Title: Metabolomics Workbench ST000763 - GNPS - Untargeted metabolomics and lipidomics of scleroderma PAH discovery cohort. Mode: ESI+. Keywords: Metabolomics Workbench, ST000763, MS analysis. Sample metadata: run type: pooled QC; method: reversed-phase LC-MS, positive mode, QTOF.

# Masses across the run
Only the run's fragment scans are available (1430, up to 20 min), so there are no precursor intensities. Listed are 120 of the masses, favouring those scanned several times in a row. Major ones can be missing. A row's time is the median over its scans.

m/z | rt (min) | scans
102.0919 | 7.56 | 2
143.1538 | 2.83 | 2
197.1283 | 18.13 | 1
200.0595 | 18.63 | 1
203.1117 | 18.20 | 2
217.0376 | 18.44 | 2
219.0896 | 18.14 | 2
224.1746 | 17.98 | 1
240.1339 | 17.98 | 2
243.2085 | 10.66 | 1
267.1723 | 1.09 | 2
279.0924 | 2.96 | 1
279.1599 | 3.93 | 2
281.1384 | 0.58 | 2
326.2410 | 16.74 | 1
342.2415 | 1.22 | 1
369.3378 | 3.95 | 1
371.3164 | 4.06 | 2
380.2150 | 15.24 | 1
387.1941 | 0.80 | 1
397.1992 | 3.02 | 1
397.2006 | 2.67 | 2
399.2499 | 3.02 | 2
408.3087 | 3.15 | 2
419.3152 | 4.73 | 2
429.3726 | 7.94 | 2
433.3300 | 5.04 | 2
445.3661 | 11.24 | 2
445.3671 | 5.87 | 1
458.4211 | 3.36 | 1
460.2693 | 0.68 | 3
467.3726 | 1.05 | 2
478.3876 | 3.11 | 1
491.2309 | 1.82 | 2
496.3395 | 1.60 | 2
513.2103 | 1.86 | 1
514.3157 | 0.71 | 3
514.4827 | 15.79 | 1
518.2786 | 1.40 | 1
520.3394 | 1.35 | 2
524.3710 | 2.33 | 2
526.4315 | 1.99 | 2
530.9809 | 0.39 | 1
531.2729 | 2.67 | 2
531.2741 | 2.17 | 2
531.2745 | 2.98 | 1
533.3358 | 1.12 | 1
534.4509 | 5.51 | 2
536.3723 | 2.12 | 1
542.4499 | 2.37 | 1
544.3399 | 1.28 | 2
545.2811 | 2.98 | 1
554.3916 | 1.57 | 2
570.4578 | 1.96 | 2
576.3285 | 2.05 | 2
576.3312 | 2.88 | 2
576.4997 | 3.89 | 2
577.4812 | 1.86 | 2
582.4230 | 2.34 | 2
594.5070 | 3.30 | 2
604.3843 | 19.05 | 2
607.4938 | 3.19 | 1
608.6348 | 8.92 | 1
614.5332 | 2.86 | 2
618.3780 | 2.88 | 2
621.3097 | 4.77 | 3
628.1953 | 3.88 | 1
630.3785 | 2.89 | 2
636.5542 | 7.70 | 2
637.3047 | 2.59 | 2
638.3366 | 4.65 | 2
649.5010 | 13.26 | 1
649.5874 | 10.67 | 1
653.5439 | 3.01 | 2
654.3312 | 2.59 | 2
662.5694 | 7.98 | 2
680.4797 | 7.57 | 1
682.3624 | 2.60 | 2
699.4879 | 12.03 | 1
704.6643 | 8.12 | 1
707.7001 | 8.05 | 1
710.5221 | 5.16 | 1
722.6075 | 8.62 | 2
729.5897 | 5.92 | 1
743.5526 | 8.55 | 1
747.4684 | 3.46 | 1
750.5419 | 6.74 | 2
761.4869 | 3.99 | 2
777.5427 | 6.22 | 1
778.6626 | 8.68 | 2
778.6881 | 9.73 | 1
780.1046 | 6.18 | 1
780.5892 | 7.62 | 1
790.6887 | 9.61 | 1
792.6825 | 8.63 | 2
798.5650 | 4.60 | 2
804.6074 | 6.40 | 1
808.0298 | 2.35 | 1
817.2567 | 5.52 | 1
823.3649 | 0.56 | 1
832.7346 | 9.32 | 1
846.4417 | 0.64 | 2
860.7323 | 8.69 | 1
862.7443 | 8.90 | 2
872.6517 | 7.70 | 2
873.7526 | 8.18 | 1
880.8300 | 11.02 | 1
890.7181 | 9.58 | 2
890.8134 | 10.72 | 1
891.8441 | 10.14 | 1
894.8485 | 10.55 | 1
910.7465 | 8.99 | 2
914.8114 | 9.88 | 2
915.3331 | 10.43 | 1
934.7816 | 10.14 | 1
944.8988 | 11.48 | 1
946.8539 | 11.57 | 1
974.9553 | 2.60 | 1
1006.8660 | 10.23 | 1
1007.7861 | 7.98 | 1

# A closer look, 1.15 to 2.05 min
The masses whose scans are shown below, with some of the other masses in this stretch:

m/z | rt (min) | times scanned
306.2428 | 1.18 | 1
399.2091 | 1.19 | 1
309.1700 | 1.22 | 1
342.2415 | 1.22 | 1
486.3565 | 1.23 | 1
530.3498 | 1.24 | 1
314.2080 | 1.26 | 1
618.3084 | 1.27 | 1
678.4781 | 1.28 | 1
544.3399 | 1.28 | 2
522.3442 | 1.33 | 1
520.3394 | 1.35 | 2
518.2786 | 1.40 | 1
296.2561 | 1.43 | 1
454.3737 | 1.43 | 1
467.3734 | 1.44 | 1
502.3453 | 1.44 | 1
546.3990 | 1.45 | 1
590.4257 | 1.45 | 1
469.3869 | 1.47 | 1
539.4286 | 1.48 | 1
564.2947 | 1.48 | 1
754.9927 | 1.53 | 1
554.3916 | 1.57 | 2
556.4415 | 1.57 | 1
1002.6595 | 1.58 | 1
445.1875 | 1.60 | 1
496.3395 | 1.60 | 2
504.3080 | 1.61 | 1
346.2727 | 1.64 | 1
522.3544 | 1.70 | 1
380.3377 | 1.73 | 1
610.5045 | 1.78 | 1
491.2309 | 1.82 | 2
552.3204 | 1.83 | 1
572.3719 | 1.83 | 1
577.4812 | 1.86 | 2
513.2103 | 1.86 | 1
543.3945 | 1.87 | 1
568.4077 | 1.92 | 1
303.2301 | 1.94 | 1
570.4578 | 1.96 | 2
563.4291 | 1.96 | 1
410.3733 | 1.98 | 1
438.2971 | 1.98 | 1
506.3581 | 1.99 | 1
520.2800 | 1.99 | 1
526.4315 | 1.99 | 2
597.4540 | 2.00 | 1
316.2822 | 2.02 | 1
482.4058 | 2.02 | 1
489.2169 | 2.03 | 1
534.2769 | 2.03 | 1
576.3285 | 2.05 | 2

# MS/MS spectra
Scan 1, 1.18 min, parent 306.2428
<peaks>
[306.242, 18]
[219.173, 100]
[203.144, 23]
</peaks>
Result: Composition C19H32NO2+; not identified further. This scan alone may not settle the call.

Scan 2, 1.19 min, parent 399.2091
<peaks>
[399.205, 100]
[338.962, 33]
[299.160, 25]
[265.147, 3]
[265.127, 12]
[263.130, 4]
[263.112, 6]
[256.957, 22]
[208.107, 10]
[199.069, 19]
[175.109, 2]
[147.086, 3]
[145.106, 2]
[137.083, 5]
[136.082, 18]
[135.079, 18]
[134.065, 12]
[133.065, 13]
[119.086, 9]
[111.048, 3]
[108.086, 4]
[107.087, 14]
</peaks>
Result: By mass alone: 119.086 C9H11+, 107.087 C8H11+.

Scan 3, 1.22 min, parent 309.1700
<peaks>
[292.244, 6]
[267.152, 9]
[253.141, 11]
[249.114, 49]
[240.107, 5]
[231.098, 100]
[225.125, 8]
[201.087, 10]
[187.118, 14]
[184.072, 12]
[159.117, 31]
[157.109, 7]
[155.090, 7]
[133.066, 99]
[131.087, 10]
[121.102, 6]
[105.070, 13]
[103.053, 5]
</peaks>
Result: Ion formula probably C17H25O5+. This scan alone may not settle the call. Confidence 0.72.
Fragment ions: 249.114 C14H17O4+ loss of C3H8O; 159.117 C12H15+; 133.066 C9H9O+; 121.102 C9H13+; 105.070 C8H9+

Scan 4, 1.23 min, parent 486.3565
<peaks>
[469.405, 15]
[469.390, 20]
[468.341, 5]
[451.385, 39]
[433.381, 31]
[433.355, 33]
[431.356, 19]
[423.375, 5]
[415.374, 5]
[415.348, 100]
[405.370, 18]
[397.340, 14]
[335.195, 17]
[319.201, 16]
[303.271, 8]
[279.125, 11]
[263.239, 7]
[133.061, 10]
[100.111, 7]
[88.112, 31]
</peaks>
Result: Ion formula probably C30H48NO4+. Another ion of the same compound would help confirm this.

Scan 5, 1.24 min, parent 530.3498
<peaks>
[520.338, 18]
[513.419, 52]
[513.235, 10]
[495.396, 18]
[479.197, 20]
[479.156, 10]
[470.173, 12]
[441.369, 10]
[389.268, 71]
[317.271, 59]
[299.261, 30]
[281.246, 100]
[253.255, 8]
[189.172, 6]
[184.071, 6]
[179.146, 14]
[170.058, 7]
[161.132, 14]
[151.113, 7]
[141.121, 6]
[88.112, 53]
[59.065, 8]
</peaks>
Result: By mass alone: 151.113 C10H15O+, 88.112 C5H14N+.

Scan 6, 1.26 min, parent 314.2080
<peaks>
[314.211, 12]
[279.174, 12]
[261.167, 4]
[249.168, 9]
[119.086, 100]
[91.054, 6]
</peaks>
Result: Ion C20H28NO2+, likely [M+NH4]+ of C20H24O2; structure open. Confidence 0.79.
Fragment ions: 314.211 C20H28NO2+ precursor; 279.174 C20H23O+ loss of H2O + NH3; 119.086 C9H11+; 91.054 C7H7+

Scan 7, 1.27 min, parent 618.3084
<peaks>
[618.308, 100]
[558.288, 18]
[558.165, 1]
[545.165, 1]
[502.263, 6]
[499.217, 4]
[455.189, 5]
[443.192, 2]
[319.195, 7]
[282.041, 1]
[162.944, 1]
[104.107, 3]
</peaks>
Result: Neutral losses: C2H4O2 to 558.288. By mass alone: 104.107 C5H14NO+. Often a marker: 104.107 (choline); isomers are possible. Formula candidates: C33H48NO8S+ 0.10.

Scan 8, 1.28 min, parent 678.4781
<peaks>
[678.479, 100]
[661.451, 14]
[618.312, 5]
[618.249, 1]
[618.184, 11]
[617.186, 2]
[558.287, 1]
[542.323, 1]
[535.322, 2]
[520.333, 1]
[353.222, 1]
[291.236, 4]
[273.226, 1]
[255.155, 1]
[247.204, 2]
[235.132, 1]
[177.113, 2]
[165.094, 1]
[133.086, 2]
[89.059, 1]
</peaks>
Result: Composition C35H68NO11+; not identified further. This scan alone may not settle the call.

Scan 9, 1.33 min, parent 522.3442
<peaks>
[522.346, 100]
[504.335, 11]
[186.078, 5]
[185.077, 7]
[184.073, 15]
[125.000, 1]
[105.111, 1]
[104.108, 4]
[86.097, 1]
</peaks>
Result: Neutral losses: H2O to 504.335. By mass alone: 104.108 C5H14NO+, 86.097 C5H12N+. Often a marker: 104.108 (choline); isomers are possible.

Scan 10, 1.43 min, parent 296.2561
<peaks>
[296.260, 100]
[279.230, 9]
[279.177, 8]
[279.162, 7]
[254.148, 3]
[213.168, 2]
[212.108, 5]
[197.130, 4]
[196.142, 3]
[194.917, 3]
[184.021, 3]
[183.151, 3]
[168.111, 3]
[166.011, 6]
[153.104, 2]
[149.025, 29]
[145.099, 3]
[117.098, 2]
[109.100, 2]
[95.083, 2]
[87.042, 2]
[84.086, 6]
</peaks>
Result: Composition C18H34NO2+; not identified further. This scan alone may not settle the call.

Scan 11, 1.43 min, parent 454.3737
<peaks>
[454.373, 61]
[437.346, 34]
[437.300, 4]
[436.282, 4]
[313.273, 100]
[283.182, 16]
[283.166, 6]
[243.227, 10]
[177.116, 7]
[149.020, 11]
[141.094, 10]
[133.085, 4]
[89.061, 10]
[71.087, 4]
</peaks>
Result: Composition C23H52NO7+; not identified further. This scan alone may not settle the call.

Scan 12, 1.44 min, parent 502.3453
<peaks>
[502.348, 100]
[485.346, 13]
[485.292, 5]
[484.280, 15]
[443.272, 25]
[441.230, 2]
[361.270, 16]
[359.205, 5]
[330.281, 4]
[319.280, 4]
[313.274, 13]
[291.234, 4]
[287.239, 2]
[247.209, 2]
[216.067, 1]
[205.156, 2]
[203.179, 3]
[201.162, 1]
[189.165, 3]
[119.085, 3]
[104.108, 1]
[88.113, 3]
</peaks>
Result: Neutral losses: C3H9N to 443.272. By mass alone: 104.108 C5H14NO+, 88.113 C5H14N+.

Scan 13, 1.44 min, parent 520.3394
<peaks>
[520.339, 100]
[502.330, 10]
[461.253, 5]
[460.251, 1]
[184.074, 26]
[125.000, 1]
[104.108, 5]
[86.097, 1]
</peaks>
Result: Tentatively the lipid LPC 18:2 (C26H50NO7P, [M+H]+). Confidence 0.57.
Fragment ions: 520.339 C26H51NO7P+ precursor; 502.330 C26H49NO6P+ loss of H2O; 184.074 C5H15NO4P+; 125.000 C2H6O4P+; 104.108 C5H14NO+; 86.097 C5H12N+

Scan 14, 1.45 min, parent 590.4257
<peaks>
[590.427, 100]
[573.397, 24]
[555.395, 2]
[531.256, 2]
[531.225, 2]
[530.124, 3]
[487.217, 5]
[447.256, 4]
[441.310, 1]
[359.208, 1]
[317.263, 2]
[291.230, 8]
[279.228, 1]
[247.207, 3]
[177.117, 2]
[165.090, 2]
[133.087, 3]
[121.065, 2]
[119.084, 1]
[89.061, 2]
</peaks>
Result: By mass alone: 133.087 C6H13O3+, 89.061 C4H9O2+.

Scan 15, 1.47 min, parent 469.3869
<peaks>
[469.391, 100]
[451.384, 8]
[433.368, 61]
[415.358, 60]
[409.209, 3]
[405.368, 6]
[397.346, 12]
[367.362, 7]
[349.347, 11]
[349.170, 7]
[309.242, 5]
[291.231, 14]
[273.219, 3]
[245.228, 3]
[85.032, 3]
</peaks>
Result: Ion C28H53O5+, likely [M+H]+ of C28H52O5; structure open. Confidence 0.86.
Fragment ions: 469.391 C28H53O5+ precursor; 433.368 C28H49O3+ loss of 2 H2O; 415.358 C28H47O2+ loss of 3 H2O; 397.346 C28H45O+; 349.347 C24H45O+; 309.242 C19H33O3+; 245.228 C18H29+

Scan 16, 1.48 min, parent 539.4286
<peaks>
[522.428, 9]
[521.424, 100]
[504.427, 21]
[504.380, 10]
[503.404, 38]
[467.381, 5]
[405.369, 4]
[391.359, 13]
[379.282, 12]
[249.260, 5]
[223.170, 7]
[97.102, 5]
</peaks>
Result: Neutral losses: H2O to 521.424. By mass alone: 97.102 C7H13+.

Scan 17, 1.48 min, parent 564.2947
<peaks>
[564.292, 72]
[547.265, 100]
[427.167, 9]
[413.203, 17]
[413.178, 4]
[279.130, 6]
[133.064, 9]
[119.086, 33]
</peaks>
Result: By mass alone: 119.086 C9H11+.

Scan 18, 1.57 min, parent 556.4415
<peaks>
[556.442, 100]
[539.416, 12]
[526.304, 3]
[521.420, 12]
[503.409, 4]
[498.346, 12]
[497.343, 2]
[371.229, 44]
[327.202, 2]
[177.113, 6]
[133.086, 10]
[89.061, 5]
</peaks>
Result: [M+NH4]+ of C28H58O9; a weak lead is Octaethylene glycol monododecyl ether, CCCCCCCCCCCCOCCOCCOCCOCCOCCOCCOCCOCCO or something close to it. Confidence 0.60.
Fragment ions: 556.442 C28H62NO9+ precursor; 539.416 C28H59O9+ loss of NH3; 371.229 C16H35O9+; 327.202 C14H31O8+; 177.113 C8H17O4+; 133.086 C6H13O3+

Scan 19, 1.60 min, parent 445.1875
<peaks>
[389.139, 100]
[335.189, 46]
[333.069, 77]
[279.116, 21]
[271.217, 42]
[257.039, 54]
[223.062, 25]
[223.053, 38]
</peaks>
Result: Formula candidates: C23H30N2O5P+ 0.22.

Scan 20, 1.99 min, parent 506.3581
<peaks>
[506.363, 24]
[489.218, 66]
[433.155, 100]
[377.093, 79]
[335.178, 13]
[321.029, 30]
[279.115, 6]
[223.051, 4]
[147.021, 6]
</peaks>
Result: Ion formula probably C26H53NO6P+. Some main peaks are unassigned, so the spectrum may be mixed.

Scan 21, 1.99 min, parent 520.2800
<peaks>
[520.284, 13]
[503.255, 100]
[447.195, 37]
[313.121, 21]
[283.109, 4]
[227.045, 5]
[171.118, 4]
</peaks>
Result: Neutral losses: NH3 to 503.255. Formula candidates: C30H38N3O5+ 0.74. Under C30H38N3O5+: fragments: 503.255 C30H35N2O5+, 447.195 C26H27N2O5+, 313.121 C17H17N2O4+, 283.109 C16H15N2O3+, 227.045 C12H7N2O3+, 171.118 C13H15+.

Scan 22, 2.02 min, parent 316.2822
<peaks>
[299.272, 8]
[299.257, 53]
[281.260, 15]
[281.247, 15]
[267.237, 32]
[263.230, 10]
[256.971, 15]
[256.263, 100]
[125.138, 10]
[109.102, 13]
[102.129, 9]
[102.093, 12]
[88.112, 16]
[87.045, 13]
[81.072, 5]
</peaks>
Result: Ion formula probably C18H38NO3+. This scan alone may not settle the call. Confidence 0.52.
Chance of each structure for C18H37NO3 [M+H]+: 2-[dodecyl(2-hydroxyethyl)amino]ethyl acetate, CCCCCCCCCCCCN(CCO)CCOC(C)=O, p=12%; none of these, p=88%
Fragment ions: 299.257 C18H35O3+ loss of NH3; 281.247 C18H33O2+ loss of H2O + NH3; 256.263 C16H34NO+ loss of C2H4O2; 109.102 C8H13+; 102.129 C6H16N+; 102.093 C5H12NO+; 88.112 C5H14N+; 87.045 C4H7O2+

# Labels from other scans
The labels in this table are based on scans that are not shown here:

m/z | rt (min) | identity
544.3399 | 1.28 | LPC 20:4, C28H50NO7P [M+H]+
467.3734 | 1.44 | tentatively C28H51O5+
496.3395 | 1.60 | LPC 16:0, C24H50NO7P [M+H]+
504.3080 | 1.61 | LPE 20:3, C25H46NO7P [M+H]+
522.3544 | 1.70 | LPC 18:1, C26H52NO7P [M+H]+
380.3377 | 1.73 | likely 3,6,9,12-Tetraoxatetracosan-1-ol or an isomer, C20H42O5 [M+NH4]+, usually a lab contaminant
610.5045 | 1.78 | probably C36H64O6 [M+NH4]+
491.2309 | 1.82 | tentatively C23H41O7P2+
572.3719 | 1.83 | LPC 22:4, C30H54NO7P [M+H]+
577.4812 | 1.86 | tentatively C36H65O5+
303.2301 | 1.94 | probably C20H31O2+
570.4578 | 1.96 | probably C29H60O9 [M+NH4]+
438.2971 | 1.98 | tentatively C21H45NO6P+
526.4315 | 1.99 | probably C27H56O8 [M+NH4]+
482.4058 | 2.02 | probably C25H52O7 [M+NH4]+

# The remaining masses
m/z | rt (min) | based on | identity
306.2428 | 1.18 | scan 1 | probably C19H32NO2+
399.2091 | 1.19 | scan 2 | not assigned
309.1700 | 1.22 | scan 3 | tentatively C17H25O5+
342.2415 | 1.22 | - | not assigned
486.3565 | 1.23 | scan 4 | tentatively C30H48NO4+
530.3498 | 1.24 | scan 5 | not assigned
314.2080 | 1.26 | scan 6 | probably C20H24O2 [M+NH4]+
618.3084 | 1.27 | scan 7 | not assigned
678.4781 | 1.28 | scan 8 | probably C35H68NO11+
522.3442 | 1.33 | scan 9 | not assigned
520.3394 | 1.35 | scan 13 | tentatively LPC 18:2, C26H50NO7P [M+H]+
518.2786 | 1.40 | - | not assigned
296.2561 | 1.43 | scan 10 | probably C18H34NO2+
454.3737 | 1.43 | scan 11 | probably C23H52NO7+
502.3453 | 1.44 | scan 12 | not assigned
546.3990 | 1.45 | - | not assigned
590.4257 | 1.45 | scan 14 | not assigned
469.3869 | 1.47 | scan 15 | probably C28H52O5 [M+H]+
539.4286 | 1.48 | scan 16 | not assigned
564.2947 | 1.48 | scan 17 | not assigned
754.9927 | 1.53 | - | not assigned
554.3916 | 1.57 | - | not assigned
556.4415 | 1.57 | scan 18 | tentatively Octaethylene glycol monododecyl ether or an isomer, C28H58O9 [M+NH4]+, usually a lab contaminant
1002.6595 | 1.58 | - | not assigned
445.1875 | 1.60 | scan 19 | not assigned
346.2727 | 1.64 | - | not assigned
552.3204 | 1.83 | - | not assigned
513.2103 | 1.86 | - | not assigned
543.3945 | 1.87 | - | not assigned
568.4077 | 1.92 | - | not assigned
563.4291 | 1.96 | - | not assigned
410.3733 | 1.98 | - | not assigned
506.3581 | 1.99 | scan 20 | tentatively C26H53NO6P+ (the spectrum may be mixed)
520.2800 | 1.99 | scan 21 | not assigned
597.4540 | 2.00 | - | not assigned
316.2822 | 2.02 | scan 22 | tentatively C18H38NO3+
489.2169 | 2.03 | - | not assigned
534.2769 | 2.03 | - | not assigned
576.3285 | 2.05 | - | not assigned